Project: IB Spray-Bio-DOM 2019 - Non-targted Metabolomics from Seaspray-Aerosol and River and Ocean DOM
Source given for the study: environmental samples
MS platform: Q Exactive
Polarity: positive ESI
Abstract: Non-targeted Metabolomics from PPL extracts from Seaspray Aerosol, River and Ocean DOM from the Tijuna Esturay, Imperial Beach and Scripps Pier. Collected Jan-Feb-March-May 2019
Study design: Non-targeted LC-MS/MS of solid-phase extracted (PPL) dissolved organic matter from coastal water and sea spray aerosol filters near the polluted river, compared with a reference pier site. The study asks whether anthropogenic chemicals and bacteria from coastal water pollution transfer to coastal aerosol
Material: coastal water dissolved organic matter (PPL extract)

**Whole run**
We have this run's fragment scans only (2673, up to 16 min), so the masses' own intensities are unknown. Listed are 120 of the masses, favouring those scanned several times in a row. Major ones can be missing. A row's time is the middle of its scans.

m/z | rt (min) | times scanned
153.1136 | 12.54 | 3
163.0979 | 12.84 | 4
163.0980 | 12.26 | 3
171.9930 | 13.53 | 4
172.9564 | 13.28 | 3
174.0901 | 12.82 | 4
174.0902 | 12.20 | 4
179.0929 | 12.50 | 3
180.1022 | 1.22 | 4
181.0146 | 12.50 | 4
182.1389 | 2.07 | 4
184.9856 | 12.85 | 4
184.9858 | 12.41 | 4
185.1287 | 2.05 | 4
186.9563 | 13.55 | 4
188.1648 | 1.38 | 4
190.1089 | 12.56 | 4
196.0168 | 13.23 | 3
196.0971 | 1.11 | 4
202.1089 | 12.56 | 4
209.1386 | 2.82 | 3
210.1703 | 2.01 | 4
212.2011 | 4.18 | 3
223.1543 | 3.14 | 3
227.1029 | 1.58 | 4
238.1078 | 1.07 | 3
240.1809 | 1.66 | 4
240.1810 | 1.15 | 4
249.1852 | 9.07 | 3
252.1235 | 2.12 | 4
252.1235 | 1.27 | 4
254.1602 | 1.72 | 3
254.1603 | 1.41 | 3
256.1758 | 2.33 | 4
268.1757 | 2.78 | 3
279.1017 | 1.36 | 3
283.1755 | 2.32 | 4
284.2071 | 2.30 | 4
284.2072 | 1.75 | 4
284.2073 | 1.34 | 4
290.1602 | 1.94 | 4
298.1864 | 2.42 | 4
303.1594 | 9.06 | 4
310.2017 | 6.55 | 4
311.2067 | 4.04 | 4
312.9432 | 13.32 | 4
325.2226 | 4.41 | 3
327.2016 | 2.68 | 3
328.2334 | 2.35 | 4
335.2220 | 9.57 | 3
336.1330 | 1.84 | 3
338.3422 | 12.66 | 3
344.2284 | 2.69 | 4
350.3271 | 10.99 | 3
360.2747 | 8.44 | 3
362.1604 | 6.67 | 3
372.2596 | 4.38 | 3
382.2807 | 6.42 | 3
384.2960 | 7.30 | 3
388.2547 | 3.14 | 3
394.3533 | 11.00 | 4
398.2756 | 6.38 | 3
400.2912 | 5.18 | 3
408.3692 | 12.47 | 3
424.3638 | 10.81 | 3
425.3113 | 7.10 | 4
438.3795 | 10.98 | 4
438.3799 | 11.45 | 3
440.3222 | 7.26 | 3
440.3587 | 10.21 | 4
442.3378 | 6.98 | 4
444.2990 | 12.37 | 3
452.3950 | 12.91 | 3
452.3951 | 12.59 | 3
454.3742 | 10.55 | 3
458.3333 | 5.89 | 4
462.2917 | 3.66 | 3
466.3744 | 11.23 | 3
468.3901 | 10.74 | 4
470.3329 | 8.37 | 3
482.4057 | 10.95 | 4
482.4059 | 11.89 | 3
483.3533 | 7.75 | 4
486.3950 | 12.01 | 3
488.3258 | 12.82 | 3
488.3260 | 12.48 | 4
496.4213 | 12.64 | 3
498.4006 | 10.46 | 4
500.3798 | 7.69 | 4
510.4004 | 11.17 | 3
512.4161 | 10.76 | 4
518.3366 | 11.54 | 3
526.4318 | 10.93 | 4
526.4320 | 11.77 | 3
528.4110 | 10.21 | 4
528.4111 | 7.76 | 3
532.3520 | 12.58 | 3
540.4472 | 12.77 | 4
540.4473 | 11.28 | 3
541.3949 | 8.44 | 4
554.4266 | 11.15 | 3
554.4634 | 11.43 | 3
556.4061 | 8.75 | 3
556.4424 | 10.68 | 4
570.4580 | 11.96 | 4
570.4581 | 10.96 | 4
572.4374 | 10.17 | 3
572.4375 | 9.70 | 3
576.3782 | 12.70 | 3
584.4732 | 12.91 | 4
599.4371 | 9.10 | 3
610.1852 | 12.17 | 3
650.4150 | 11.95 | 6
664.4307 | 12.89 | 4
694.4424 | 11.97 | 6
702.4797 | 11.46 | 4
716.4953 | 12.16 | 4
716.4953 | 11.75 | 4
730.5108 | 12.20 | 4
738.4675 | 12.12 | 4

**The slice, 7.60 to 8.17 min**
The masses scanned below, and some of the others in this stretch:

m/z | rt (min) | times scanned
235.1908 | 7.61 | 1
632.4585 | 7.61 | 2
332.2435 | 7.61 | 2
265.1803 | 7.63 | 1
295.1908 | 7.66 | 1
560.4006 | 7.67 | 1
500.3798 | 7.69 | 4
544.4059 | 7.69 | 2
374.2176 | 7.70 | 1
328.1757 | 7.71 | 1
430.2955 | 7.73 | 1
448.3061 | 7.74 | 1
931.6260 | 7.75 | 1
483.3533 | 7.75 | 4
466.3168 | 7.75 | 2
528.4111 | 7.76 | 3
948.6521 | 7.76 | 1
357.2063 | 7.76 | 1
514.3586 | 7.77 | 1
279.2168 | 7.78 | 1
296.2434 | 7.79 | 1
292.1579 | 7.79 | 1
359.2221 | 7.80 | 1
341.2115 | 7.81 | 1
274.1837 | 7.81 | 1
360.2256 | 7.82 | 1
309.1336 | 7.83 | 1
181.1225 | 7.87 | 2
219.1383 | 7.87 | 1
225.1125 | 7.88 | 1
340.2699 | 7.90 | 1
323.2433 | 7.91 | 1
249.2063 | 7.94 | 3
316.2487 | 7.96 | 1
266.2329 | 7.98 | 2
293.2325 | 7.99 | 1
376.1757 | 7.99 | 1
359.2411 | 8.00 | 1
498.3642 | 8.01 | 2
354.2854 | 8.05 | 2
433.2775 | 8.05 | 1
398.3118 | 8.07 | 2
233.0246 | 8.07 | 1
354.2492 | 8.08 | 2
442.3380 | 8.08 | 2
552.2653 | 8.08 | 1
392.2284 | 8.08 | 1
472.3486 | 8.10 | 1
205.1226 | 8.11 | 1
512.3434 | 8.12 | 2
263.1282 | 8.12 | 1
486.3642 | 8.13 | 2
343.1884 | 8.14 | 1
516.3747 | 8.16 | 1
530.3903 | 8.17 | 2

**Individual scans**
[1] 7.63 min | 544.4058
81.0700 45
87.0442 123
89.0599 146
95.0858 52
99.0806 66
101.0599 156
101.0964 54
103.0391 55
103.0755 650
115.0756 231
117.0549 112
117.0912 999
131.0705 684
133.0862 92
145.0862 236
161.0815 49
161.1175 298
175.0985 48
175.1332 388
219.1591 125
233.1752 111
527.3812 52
Likely formula C26H54O10 ([M+NH4]+, ion C26H58NO10+). Estimated probability 0.98.
Annotated peaks: 527.3812 C26H55O10+ | 233.1752 C12H25O4+ | 219.1591 C11H23O4+ | 175.1332 C9H19O3+ | 161.1175 C8H17O3+ | 161.0815 C7H13O4+ | 145.0862 C7H13O3+ | 133.0862 C6H13O3+ | 131.0705 C6H11O3+ | 117.0912 C6H13O2+ | 117.0549 C5H9O3+ | 115.0756 C6H11O2+ | 103.0755 C5H11O2+ | 103.0391 C4H7O3+ | 101.0964 C6H13O+ | 101.0599 C5H9O2+ | 99.0806 C6H11O+ | 95.0858 C7H11+ | 89.0599 C4H9O2+ | 87.0442 C4H7O2+ | 81.0700 C6H9+

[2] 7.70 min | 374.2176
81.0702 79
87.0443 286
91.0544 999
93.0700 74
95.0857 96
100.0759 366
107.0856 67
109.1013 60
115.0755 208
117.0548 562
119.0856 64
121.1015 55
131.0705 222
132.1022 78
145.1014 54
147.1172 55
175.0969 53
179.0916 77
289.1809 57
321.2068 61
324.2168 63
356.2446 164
Ion formula C18H32NO7+; adduct and structure open. This scan alone may not settle the call. Estimated probability 0.93.
Annotated peaks: 179.0916 C7H15O5+ | 175.0969 C8H15O4+ | 147.1172 C11H15+ | 145.1014 C11H13+ | 131.0705 C6H11O3+ | 121.1015 C9H13+ | 119.0856 C9H11+ | 117.0548 C5H9O3+ | 115.0755 C6H11O2+ | 109.1013 C8H13+ | 107.0856 C8H11+ | 95.0857 C7H11+ | 93.0700 C7H9+ | 91.0544 C7H7+ | 87.0443 C4H7O2+ | 81.0702 C6H9+

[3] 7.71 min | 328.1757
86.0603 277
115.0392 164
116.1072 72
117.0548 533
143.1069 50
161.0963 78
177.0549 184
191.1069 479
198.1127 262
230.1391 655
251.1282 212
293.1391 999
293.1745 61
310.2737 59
Ion formula C16H26NO6+; adduct and structure open. Estimated probability 0.97.
Annotated peaks: 293.1391 C16H21O5+ | 251.1282 C14H19O4+ | 230.1391 C11H20NO4+ | 198.1127 C10H16NO3+ | 191.1069 C12H15O2+ | 177.0549 C10H9O3+ | 161.0963 C11H13O+ | 143.1069 C8H15O2+ | 117.0548 C5H9O3+ | 115.0392 C5H7O3+

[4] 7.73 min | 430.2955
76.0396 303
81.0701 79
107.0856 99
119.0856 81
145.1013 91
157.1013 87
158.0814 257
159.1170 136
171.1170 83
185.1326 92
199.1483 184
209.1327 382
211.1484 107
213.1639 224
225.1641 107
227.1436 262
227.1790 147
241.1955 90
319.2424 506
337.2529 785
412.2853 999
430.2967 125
Ion formula C26H40NO4+; adduct and structure open. Estimated probability 1.00. Class: Steroids and steroid derivatives.
Annotated peaks: 430.2967 C26H40NO4+ precursor | 412.2853 C26H38NO3+ | 337.2529 C24H33O+ | 319.2424 C24H31+ | 241.1955 C18H25+ | 227.1790 C17H23+ | 227.1436 C16H19O+ | 225.1641 C17H21+ | 213.1639 C16H21+ | 211.1484 C16H19+ | 209.1327 C16H17+ | 199.1483 C15H19+ | 185.1326 C14H17+ | 171.1170 C13H15+ | 159.1170 C12H15+ | 158.0814 C7H12NO3+ | 157.1013 C12H13+ | 145.1013 C11H13+ | 119.0856 C9H11+ | 107.0856 C8H11+ | 81.0701 C6H9+ | 76.0396 C2H6NO2+

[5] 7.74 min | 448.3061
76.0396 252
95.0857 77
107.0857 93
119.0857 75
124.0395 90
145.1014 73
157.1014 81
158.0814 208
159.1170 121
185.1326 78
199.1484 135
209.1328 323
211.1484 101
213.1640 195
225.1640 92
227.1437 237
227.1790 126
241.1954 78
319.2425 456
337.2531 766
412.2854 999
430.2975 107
Ion formula C26H42NO5+; adduct and structure open. Estimated probability 1.00. Class: Steroids and steroid derivatives.
Annotated peaks: 412.2854 C26H38NO3+ | 337.2531 C24H33O+ | 319.2425 C24H31+ | 241.1954 C18H25+ | 227.1790 C17H23+ | 227.1437 C16H19O+ | 225.1640 C17H21+ | 213.1640 C16H21+ | 211.1484 C16H19+ | 209.1328 C16H17+ | 199.1484 C15H19+ | 185.1326 C14H17+ | 159.1170 C12H15+ | 158.0814 C7H12NO3+ | 157.1014 C12H13+ | 145.1014 C11H13+ | 124.0395 C6H6NO2+ | 119.0857 C9H11+ | 107.0857 C8H11+ | 95.0857 C7H11+ | 76.0396 C2H6NO2+

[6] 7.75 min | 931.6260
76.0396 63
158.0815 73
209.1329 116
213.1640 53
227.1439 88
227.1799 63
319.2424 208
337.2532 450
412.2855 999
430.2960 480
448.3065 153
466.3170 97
Ion formula C52H87N2O12+; adduct and structure open. Estimated probability 1.00. Class: Steroids and steroid derivatives.
Annotated peaks: 466.3170 C26H44NO6+ | 448.3065 C26H42NO5+ | 430.2960 C26H40NO4+ | 412.2855 C26H38NO3+ | 337.2532 C24H33O+ | 319.2424 C24H31+ | 227.1799 C17H23+ | 227.1439 C16H19O+ | 213.1640 C16H21+ | 209.1329 C16H17+ | 158.0815 C7H12NO3+ | 76.0396 C2H6NO2+

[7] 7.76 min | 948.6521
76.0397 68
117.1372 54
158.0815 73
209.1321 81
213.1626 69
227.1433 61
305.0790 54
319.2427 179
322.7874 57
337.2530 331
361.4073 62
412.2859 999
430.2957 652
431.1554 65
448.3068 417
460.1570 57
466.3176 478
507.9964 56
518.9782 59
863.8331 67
Tentatively glycocholic acid, CC(CCC(=O)NCC(=O)O)C1CCC2C3C(O)CC4CC(O)CCC4(C)C3CC(O)C12C (C26H43NO6, [2M+NH4]+). Estimated probability 0.67. Class: Steroids and steroid derivatives. Another ion of the same compound would help confirm this.
Annotated peaks: 466.3176 C26H44NO6+ | 460.1570 C18H26N3O11+ | 448.3068 C26H42NO5+ | 430.2957 C26H40NO4+ | 412.2859 C26H38NO3+ | 337.2530 C24H33O+ | 319.2427 C24H31+ | 227.1433 C16H19O+ | 209.1321 C16H17+ | 158.0815 C7H12NO3+ | 76.0397 C2H6NO2+

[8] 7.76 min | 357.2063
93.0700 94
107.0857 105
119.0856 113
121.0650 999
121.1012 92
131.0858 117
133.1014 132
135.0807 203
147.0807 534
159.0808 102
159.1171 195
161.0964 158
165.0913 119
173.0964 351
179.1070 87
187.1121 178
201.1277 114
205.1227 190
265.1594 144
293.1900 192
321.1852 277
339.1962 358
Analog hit: 17alpha-Ethinylestradiol-3-methylether | C#CC1(O)CCC2C3CCc4cc(OC)ccc4C3CCC21C | [M+H]+ | delta +46.0055 | +CH2O2. Formula C22H28O4, [M+H]+. The link is tentative.
Annotated peaks: 339.1962 C22H27O3+ | 293.1900 C21H25O+ | 265.1594 C19H21O+ | 205.1227 C13H17O2+ | 187.1121 C13H15O+ | 179.1070 C11H15O2+ | 173.0964 C12H13O+ | 165.0913 C10H13O2+ | 161.0964 C11H13O+ | 159.1171 C12H15+ | 159.0808 C11H11O+ | 147.0807 C10H11O+ | 135.0807 C9H11O+ | 133.1014 C10H13+ | 131.0858 C10H11+ | 121.1012 C9H13+ | 121.0650 C8H9O+ | 119.0856 C9H11+ | 107.0857 C8H11+ | 93.0700 C7H9+

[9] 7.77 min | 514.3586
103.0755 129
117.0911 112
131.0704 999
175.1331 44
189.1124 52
Likely formula C24H48O10 ([M+NH4]+, ion C24H52NO10+). Estimated probability 0.98. Class: Organooxygen compounds.
Annotated peaks: 189.1124 C9H17O4+ | 175.1331 C9H19O3+ | 131.0704 C6H11O3+ | 117.0911 C6H13O2+ | 103.0755 C5H11O2+
Candidates for C24H48O10 [M+NH4]+, with the chance of each: CC(O)COC(C)COC(C)COC(C)COC(C)COC(C)COC(C)COC(C)C(=O)O (in silico) (13%) | CC(O)COC(C)COC(C)COC(C)COC(C)COC(C)COC(C)COCCC(=O)O (10%) | CC(O)COC(C)COC(C)COC(C)C(=O)OC(C)COC(C)COC(C)COC(C)CO (4%) | none of these (73%)

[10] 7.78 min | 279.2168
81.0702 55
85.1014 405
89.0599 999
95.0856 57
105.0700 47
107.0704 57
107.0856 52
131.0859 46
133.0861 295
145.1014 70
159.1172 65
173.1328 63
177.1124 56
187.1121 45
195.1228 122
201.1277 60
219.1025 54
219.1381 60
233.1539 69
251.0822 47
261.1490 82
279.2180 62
Likely formula C14H30O5 ([M+H]+, ion C14H31O5+). Estimated probability 0.99. Class: Organooxygen compounds.
Annotated peaks: 279.2180 C14H31O5+ precursor | 195.1228 C8H19O5+ | 177.1124 C8H17O4+ | 145.1014 C11H13+ | 133.0861 C6H13O3+ | 131.0859 C10H11+ | 107.0856 C8H11+ | 107.0704 C4H11O3+ | 105.0700 C8H9+ | 95.0856 C7H11+ | 89.0599 C4H9O2+ | 85.1014 C6H13+ | 81.0702 C6H9+

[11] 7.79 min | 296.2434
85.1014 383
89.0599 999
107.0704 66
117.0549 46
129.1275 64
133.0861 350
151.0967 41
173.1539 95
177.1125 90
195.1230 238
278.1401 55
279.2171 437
Elutes with scan 10, and together they fit one molecule, C14H30O5, as [M+H]+ there and [M+NH4]+ here. The ion is then C14H34NO5+.
Annotated peaks: 279.2171 C14H31O5+ | 195.1230 C8H19O5+ | 151.0967 C6H15O4+ | 133.0861 C6H13O3+ | 129.1275 C8H17O+ | 117.0549 C5H9O3+ | 107.0704 C4H11O3+ | 89.0599 C4H9O2+ | 85.1014 C6H13+
Candidates for C14H30O5 [M+NH4]+, with the chance of each: 2-[2-[2-[2-(4-methylpentoxy)ethoxy]ethoxy]ethoxy]ethanol, CC(C)CCCOCCOCCOCCOCCO (12%) | 2-[2-[2-[2-(3-methylpentoxy)ethoxy]ethoxy]ethoxy]ethanol, CCC(C)CCOCCOCCOCCOCCO (5%) | 2-[2-[2-(2-hexoxyethoxy)ethoxy]ethoxy]ethanol, CCCCCCOCCOCCOCCOCCO (in silico) (4%) | none of these (79%)

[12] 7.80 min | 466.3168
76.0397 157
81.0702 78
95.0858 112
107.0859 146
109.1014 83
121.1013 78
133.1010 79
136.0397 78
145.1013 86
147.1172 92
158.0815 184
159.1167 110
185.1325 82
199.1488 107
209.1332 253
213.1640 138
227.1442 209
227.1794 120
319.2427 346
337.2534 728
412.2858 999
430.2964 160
Appears at about the same time as scan 7, and together they fit one molecule, C26H43NO6, as [2M+NH4]+ there and [M+H]+ here. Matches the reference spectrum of glycocholic acid. Formula C26H43NO6, ion [M+H]+, structure CC(CCC(=O)NCC(=O)O)C1CCC2C3C(O)CC4CC(O)CCC4(C)C3CC(O)C12C. Compound class: Lipids and lipid-like molecules > Steroids and steroid derivatives.
Annotated peaks: 430.2964 C26H40NO4+ | 412.2858 C26H38NO3+ | 337.2534 C24H33O+ | 319.2427 C24H31+ | 227.1794 C17H23+ | 227.1442 C16H19O+ | 213.1640 C16H21+ | 209.1332 C16H17+ | 199.1488 C15H19+ | 185.1325 C14H17+ | 159.1167 C12H15+ | 158.0815 C7H12NO3+ from *C(C)CCC(=O)NCC(=O)O | 147.1172 C11H15+ | 145.1013 C11H13+ | 133.1010 C10H13+ | 121.1013 C9H13+ | 109.1014 C8H13+ | 107.0859 C8H11+ | 95.0858 C7H11+ | 81.0702 C6H9+ | 76.0397 C2H6NO2+

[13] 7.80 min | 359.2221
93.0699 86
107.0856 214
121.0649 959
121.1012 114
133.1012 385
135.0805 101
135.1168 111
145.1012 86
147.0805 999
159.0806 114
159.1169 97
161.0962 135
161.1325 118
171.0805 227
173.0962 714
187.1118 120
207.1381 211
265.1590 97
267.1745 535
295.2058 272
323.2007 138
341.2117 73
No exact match. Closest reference: prednisolone, CC12C=CC(=O)C=C1CCC1C2C(O)CC2(C)C1CCC2(O)C(=O)CO ([M+H-H2O]+ 343.1904), shifted by +16.0313 (+CH4). Ion formula C22H31O4+. The scaffold is a hypothesis.
Annotated peaks: 341.2117 C22H29O3+ | 323.2007 C22H27O2+ | 295.2058 C21H27O+ | 267.1745 C19H23O+ | 265.1590 C19H21O+ | 187.1118 C13H15O+ | 173.0962 C12H13O+ | 171.0805 C12H11O+ | 161.1325 C12H17+ | 161.0962 C11H13O+ | 159.1169 C12H15+ | 159.0806 C11H11O+ | 147.0805 C10H11O+ | 145.1012 C11H13+ | 135.1168 C10H15+ | 135.0805 C9H11O+ | 133.1012 C10H13+ | 121.1012 C9H13+ | 121.0649 C8H9O+ | 107.0856 C8H11+ | 93.0699 C7H9+

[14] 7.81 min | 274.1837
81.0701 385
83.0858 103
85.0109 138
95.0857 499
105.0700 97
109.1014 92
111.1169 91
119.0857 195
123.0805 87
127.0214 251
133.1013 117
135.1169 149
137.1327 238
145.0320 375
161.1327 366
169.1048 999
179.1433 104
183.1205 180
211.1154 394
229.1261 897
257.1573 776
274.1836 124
Ion formula C14H28NO2S+; adduct and structure open. Estimated probability 0.93.
Annotated peaks: 274.1836 C14H28NO2S+ precursor | 257.1573 C14H25O2S+ | 229.1261 C12H21O2S+ | 211.1154 C12H19OS+ | 183.1205 C11H19S+ | 179.1433 C12H19O+ | 169.1048 C10H17S+ | 161.1327 C12H17+ | 145.0320 C6H9O2S+ | 137.1327 C10H17+ | 135.1169 C10H15+ | 133.1013 C10H13+ | 127.0214 C6H7OS+ | 123.0805 C8H11O+ | 119.0857 C9H11+ | 111.1169 C8H15+ | 109.1014 C8H13+ | 105.0700 C8H9+ | 95.0857 C7H11+ | 85.0109 C4H5S+ | 83.0858 C6H11+ | 81.0701 C6H9+

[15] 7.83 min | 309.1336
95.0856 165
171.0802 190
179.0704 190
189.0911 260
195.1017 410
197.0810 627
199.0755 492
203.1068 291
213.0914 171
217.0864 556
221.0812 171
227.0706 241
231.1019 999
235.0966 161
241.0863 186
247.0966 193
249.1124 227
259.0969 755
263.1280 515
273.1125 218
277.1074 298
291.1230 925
Likely formula C16H20O6 ([M+H]+, ion C16H21O6+). Estimated probability 0.82.
Annotated peaks: 291.1230 C16H19O5+ | 277.1074 C15H17O5+ | 273.1125 C16H17O4+ | 263.1280 C15H19O4+ | 259.0969 C15H15O4+ | 249.1124 C14H17O4+ | 247.0966 C14H15O4+ | 241.0863 C15H13O3+ | 235.0966 C13H15O4+ | 231.1019 C14H15O3+ | 227.0706 C14H11O3+ | 221.0812 C12H13O4+ | 217.0864 C13H13O3+ | 213.0914 C14H13O2+ | 203.1068 C13H15O2+ | 199.0755 C13H11O2+ | 197.0810 C10H13O4+ | 195.1017 C11H15O3+ | 189.0911 C12H13O2+ | 179.0704 C10H11O3+ | 171.0802 C12H11O+ | 95.0856 C7H11+
Candidates for C16H20O6 [M+H]+, with the chance of each: COC1=C(OC)C(=O)C(CC=C(C)CCC(=O)O)=C(C)C1=O (10%) | COC1=C(OC)C(=O)C(CCC2(C)CCC(=O)O2)=C(C)C1=O (7%) | COCC12C(=O)C(OC)=CC(=O)C1CC=C(C)C2CC(=O)O (5%) | none of these (78%)

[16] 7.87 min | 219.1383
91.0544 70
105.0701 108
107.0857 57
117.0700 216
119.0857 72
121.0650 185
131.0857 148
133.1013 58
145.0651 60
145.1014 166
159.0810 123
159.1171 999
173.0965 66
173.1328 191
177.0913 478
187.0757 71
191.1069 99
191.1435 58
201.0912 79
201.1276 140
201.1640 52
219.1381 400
Ion formula C14H19O2+; adduct and structure open. Estimated probability 1.00.
Annotated peaks: 219.1381 C14H19O2+ precursor | 201.1276 C14H17O+ | 191.1435 C13H19O+ | 191.1069 C12H15O2+ | 177.0913 C11H13O2+ | 173.1328 C13H17+ | 173.0965 C12H13O+ | 159.1171 C12H15+ | 159.0810 C11H11O+ | 145.1014 C11H13+ | 145.0651 C10H9O+ | 133.1013 C10H13+ | 131.0857 C10H11+ | 121.0650 C8H9O+ | 119.0857 C9H11+ | 117.0700 C9H9+ | 107.0857 C8H11+ | 105.0701 C8H9+ | 91.0544 C7H7+

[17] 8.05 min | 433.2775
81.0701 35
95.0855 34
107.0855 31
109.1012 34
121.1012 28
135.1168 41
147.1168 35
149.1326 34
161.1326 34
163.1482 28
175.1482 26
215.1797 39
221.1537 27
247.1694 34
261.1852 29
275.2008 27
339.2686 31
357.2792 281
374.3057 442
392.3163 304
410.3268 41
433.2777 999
Ion formula C20H42NaO8+; adduct and structure open. Another ion of the same compound would help confirm this.

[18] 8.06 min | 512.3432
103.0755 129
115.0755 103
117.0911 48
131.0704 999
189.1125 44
Ion formula probably C24H50NO10+. Estimated probability 0.59.
Annotated peaks: 189.1125 C9H17O4+ | 131.0704 C6H11O3+ | 117.0911 C6H13O2+ | 115.0755 C6H11O2+ | 103.0755 C5H11O2+

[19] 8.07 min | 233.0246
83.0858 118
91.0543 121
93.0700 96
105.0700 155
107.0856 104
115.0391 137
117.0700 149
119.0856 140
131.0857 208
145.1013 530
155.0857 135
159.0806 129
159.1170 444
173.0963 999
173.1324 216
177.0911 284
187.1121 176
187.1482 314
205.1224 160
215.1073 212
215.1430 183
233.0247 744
Small ions: 115.0391 C5H7O3+.

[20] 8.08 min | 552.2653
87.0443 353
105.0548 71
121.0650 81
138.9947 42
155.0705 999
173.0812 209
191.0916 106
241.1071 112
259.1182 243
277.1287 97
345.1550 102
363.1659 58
Likely CC(O)CC(=O)OC(C)CC(=O)OC(C)CC(=O)OC(C)CC(=O)OC(C)CC(=O)OC(C)CC(=O)O (C24H38O13, [M+NH4]+). Estimated probability 0.75. Class: Carboxylic acids and derivatives.
Annotated peaks: 363.1659 C16H27O9+ | 345.1550 C16H25O8+ | 277.1287 C12H21O7+ | 259.1182 C12H19O6+ | 241.1071 C12H17O5+ | 191.0916 C8H15O5+ | 173.0812 C8H13O4+ | 155.0705 C8H11O3+ | 121.0650 C8H9O+ | 105.0548 C4H9O3+ | 87.0443 C4H7O2+
Candidates for C24H38O13 [M+NH4]+, with the chance of each: CC(O)CC(=O)OC(C)CC(=O)OC(C)CC(=O)OC(C)CC(=O)OC(C)CC(=O)OC(C)CC(=O)O (75%) | none of these (25%)

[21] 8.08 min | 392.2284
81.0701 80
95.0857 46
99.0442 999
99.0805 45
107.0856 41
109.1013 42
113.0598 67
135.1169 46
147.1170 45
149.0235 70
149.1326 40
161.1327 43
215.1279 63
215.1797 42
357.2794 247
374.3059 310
Ion formula probably C18H34NO8+. Estimated probability 0.61.
Annotated peaks: 215.1797 C16H23+ | 215.1279 C11H19O4+ | 161.1327 C12H17+ | 149.1326 C11H17+ | 149.0235 C8H5O3+ | 147.1170 C11H15+ | 135.1169 C10H15+ | 113.0598 C6H9O2+ | 109.1013 C8H13+ | 107.0856 C8H11+ | 99.0805 C6H11O+ | 99.0442 C5H7O2+ | 95.0857 C7H11+ | 81.0701 C6H9+

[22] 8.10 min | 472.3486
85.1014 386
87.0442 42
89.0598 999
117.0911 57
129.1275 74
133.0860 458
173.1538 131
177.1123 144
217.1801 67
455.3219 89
Tentatively CCCCCCOCCOCCOCCOCCOCCOCCOCCOCCO (C22H46O9, [M+NH4]+). Estimated probability 0.59. Class: Organooxygen compounds.
Annotated peaks: 455.3219 C22H47O9+ | 217.1801 C12H25O3+ | 177.1123 C8H17O4+ | 173.1538 C10H21O2+ | 133.0860 C6H13O3+ | 129.1275 C8H17O+ | 117.0911 C6H13O2+ | 89.0598 C4H9O2+ | 87.0442 C4H7O2+ | 85.1014 C6H13+
Candidates for C22H46O9 [M+NH4]+, with the chance of each: CCCCCCOCCOCCOCCOCCOCCOCCOCCOCCO (59%) | CCC(C)CCOCCOCCOCCOCCOCCOCCOCCOCCO (8%) | none of these (33%)

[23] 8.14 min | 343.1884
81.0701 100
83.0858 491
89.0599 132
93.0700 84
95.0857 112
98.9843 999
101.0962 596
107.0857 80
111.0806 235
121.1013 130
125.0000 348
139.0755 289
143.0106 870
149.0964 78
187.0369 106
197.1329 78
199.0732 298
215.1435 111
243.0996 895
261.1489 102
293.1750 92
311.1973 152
Tentatively bis(2-butoxyethyl) 2-hydroxyethyl phosphate, CCCCOCCOP(=O)(OCCO)OCCOCCCC (C14H31O7P, [M+H]+). Estimated probability 0.59. Class: Organic phosphoric acids and derivatives.
Annotated peaks: 243.0996 C8H20O6P+ | 199.0732 C6H16O5P+ | 187.0369 C4H12O6P+ | 149.0964 C10H13O+ | 143.0106 C2H8O5P+ | 139.0755 C8H11O2+ | 125.0000 C2H6O4P+ | 121.1013 C9H13+ | 111.0806 C7H11O+ | 107.0857 C8H11+ | 101.0962 C6H13O+ | 98.9843 H4O4P+ | 95.0857 C7H11+ | 93.0700 C7H9+ | 89.0599 C4H9O2+ | 83.0858 C6H11+ | 81.0701 C6H9+
Candidates for C14H31O7P [M+H]+, with the chance of each: bis(2-butoxyethyl) 2-hydroxyethyl phosphate, CCCCOCCOP(=O)(OCCO)OCCOCCCC (59%) | CCCCOCCOCCOP(=O)(O)OCCOCCCC (in silico) (5%) | none of these (36%)

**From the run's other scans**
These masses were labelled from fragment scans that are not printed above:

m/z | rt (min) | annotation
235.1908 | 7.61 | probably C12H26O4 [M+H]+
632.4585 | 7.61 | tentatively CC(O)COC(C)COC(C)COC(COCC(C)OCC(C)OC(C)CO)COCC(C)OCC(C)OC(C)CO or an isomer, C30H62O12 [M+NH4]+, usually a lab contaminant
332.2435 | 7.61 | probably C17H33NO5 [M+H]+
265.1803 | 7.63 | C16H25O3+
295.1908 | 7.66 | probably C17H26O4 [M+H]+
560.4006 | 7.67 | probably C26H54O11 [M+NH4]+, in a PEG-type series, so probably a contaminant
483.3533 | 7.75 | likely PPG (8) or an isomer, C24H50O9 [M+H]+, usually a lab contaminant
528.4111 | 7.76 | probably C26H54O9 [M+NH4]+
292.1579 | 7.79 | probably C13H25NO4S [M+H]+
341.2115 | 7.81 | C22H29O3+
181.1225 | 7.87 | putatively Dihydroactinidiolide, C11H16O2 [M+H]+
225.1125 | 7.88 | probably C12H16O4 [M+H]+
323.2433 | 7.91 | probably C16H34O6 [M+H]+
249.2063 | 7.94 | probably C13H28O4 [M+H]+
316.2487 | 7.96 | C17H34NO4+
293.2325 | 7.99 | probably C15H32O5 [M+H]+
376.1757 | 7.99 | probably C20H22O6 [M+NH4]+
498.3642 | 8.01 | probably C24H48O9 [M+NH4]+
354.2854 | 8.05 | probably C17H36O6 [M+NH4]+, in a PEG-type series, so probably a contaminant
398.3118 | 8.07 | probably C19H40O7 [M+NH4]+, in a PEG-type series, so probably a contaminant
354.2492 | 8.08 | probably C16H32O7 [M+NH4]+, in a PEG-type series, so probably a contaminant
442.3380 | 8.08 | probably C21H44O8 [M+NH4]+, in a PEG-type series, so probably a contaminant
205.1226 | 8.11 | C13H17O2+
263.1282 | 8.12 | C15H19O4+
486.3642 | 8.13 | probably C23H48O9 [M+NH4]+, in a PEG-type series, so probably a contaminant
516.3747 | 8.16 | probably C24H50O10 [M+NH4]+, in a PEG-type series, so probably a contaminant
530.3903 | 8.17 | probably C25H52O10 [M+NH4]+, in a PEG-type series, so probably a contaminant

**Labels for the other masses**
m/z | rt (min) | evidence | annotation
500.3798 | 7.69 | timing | probably [M+NH4]+ of the molecule that gives 483.3533 (likely PPG (8) or an isomer), usually a lab contaminant
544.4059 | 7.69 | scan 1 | probably C26H54O10 [M+NH4]+
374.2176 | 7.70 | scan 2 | probably C18H32NO7+
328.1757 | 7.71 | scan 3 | C16H26NO6+
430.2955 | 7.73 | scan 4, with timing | probably [M+H-2H2O]+ of the molecule that gives 466.3168 (putatively glycocholic acid)
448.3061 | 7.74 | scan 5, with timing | probably [M+H-H2O]+ of the molecule that gives 466.3168 (putatively glycocholic acid)
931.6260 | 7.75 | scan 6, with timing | probably [2M+H]+ of the molecule that gives 466.3168 (putatively glycocholic acid)
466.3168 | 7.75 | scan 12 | putatively glycocholic acid, C26H43NO6 [M+H]+
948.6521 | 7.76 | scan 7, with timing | probably [2M+NH4]+ of the molecule that gives 466.3168 (putatively glycocholic acid)
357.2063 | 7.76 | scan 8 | probably C22H28O4 [M+H]+
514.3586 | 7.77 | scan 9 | probably C24H48O10 [M+NH4]+
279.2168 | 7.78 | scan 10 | probably C14H30O5 [M+H]+
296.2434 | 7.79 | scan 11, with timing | probably [M+NH4]+ of the molecule that gives 279.2168 (C14H30O5)
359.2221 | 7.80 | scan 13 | C22H31O4+
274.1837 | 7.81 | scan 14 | C14H28NO2S+
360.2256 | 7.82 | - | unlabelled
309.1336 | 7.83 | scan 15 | probably C16H20O6 [M+H]+
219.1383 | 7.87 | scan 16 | C14H19O2+
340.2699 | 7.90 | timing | probably [M+NH4]+ of the molecule that gives 323.2433 (C16H34O6)
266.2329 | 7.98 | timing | probably [M+NH4]+ of the molecule that gives 249.2063 (C13H28O4)
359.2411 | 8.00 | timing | probably [M+Na]+ of the molecule that gives 354.2854 (C17H36O6), in a PEG-type series, so probably a contaminant
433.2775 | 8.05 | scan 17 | probably C20H42NaO8+
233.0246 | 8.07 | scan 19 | unlabelled
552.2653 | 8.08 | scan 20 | likely CC(O)CC(=O)OC(C)CC(=O)OC(C)CC(=O)OC(C)CC(=O)OC(C)CC(=O)OC(C)CC(=O)O, C24H38O13 [M+NH4]+, usually a lab contaminant
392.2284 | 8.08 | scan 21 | tentatively C18H34NO8+
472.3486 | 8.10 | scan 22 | tentatively CCCCCCOCCOCCOCCOCCOCCOCCOCCOCCO, C22H46O9 [M+NH4]+, usually a lab contaminant
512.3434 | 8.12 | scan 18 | tentatively C24H50NO10+
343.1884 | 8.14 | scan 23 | tentatively bis(2-butoxyethyl) 2-hydroxyethyl phosphate, C14H31O7P [M+H]+, usually a lab contaminant

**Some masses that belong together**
- At 7.75 min, 2 masses probably come from one molecule, likely PPG (8) or an isomer (C24H50O9), usually a lab contaminant: 483.3533 [M+H]+ and 500.3798 [M+NH4]+.
- At 7.75 min, 5 masses probably come from one molecule, putatively glycocholic acid (C26H43NO6): 466.3168 [M+H]+, 448.3061 [M+H-H2O]+, 430.2955 [M+H-2H2O]+, 931.6260 [2M+H]+ and 948.6521 [2M+NH4]+.
- At 7.78 min, 2 masses probably come from one molecule, C14H30O5: 279.2168 [M+H]+ and 296.2434 [M+NH4]+.
- At 7.91 min, 2 masses probably come from one molecule, C16H34O6: 323.2433 [M+H]+ and 340.2699 [M+NH4]+.
- At 7.94 min, 2 masses probably come from one molecule, C13H28O4: 249.2063 [M+H]+ and 266.2329 [M+NH4]+.
- At 8.05 min, 2 masses probably come from one molecule, C17H36O6, in a PEG-type series, so probably a contaminant: 354.2854 [M+NH4]+ and 359.2411 [M+Na]+.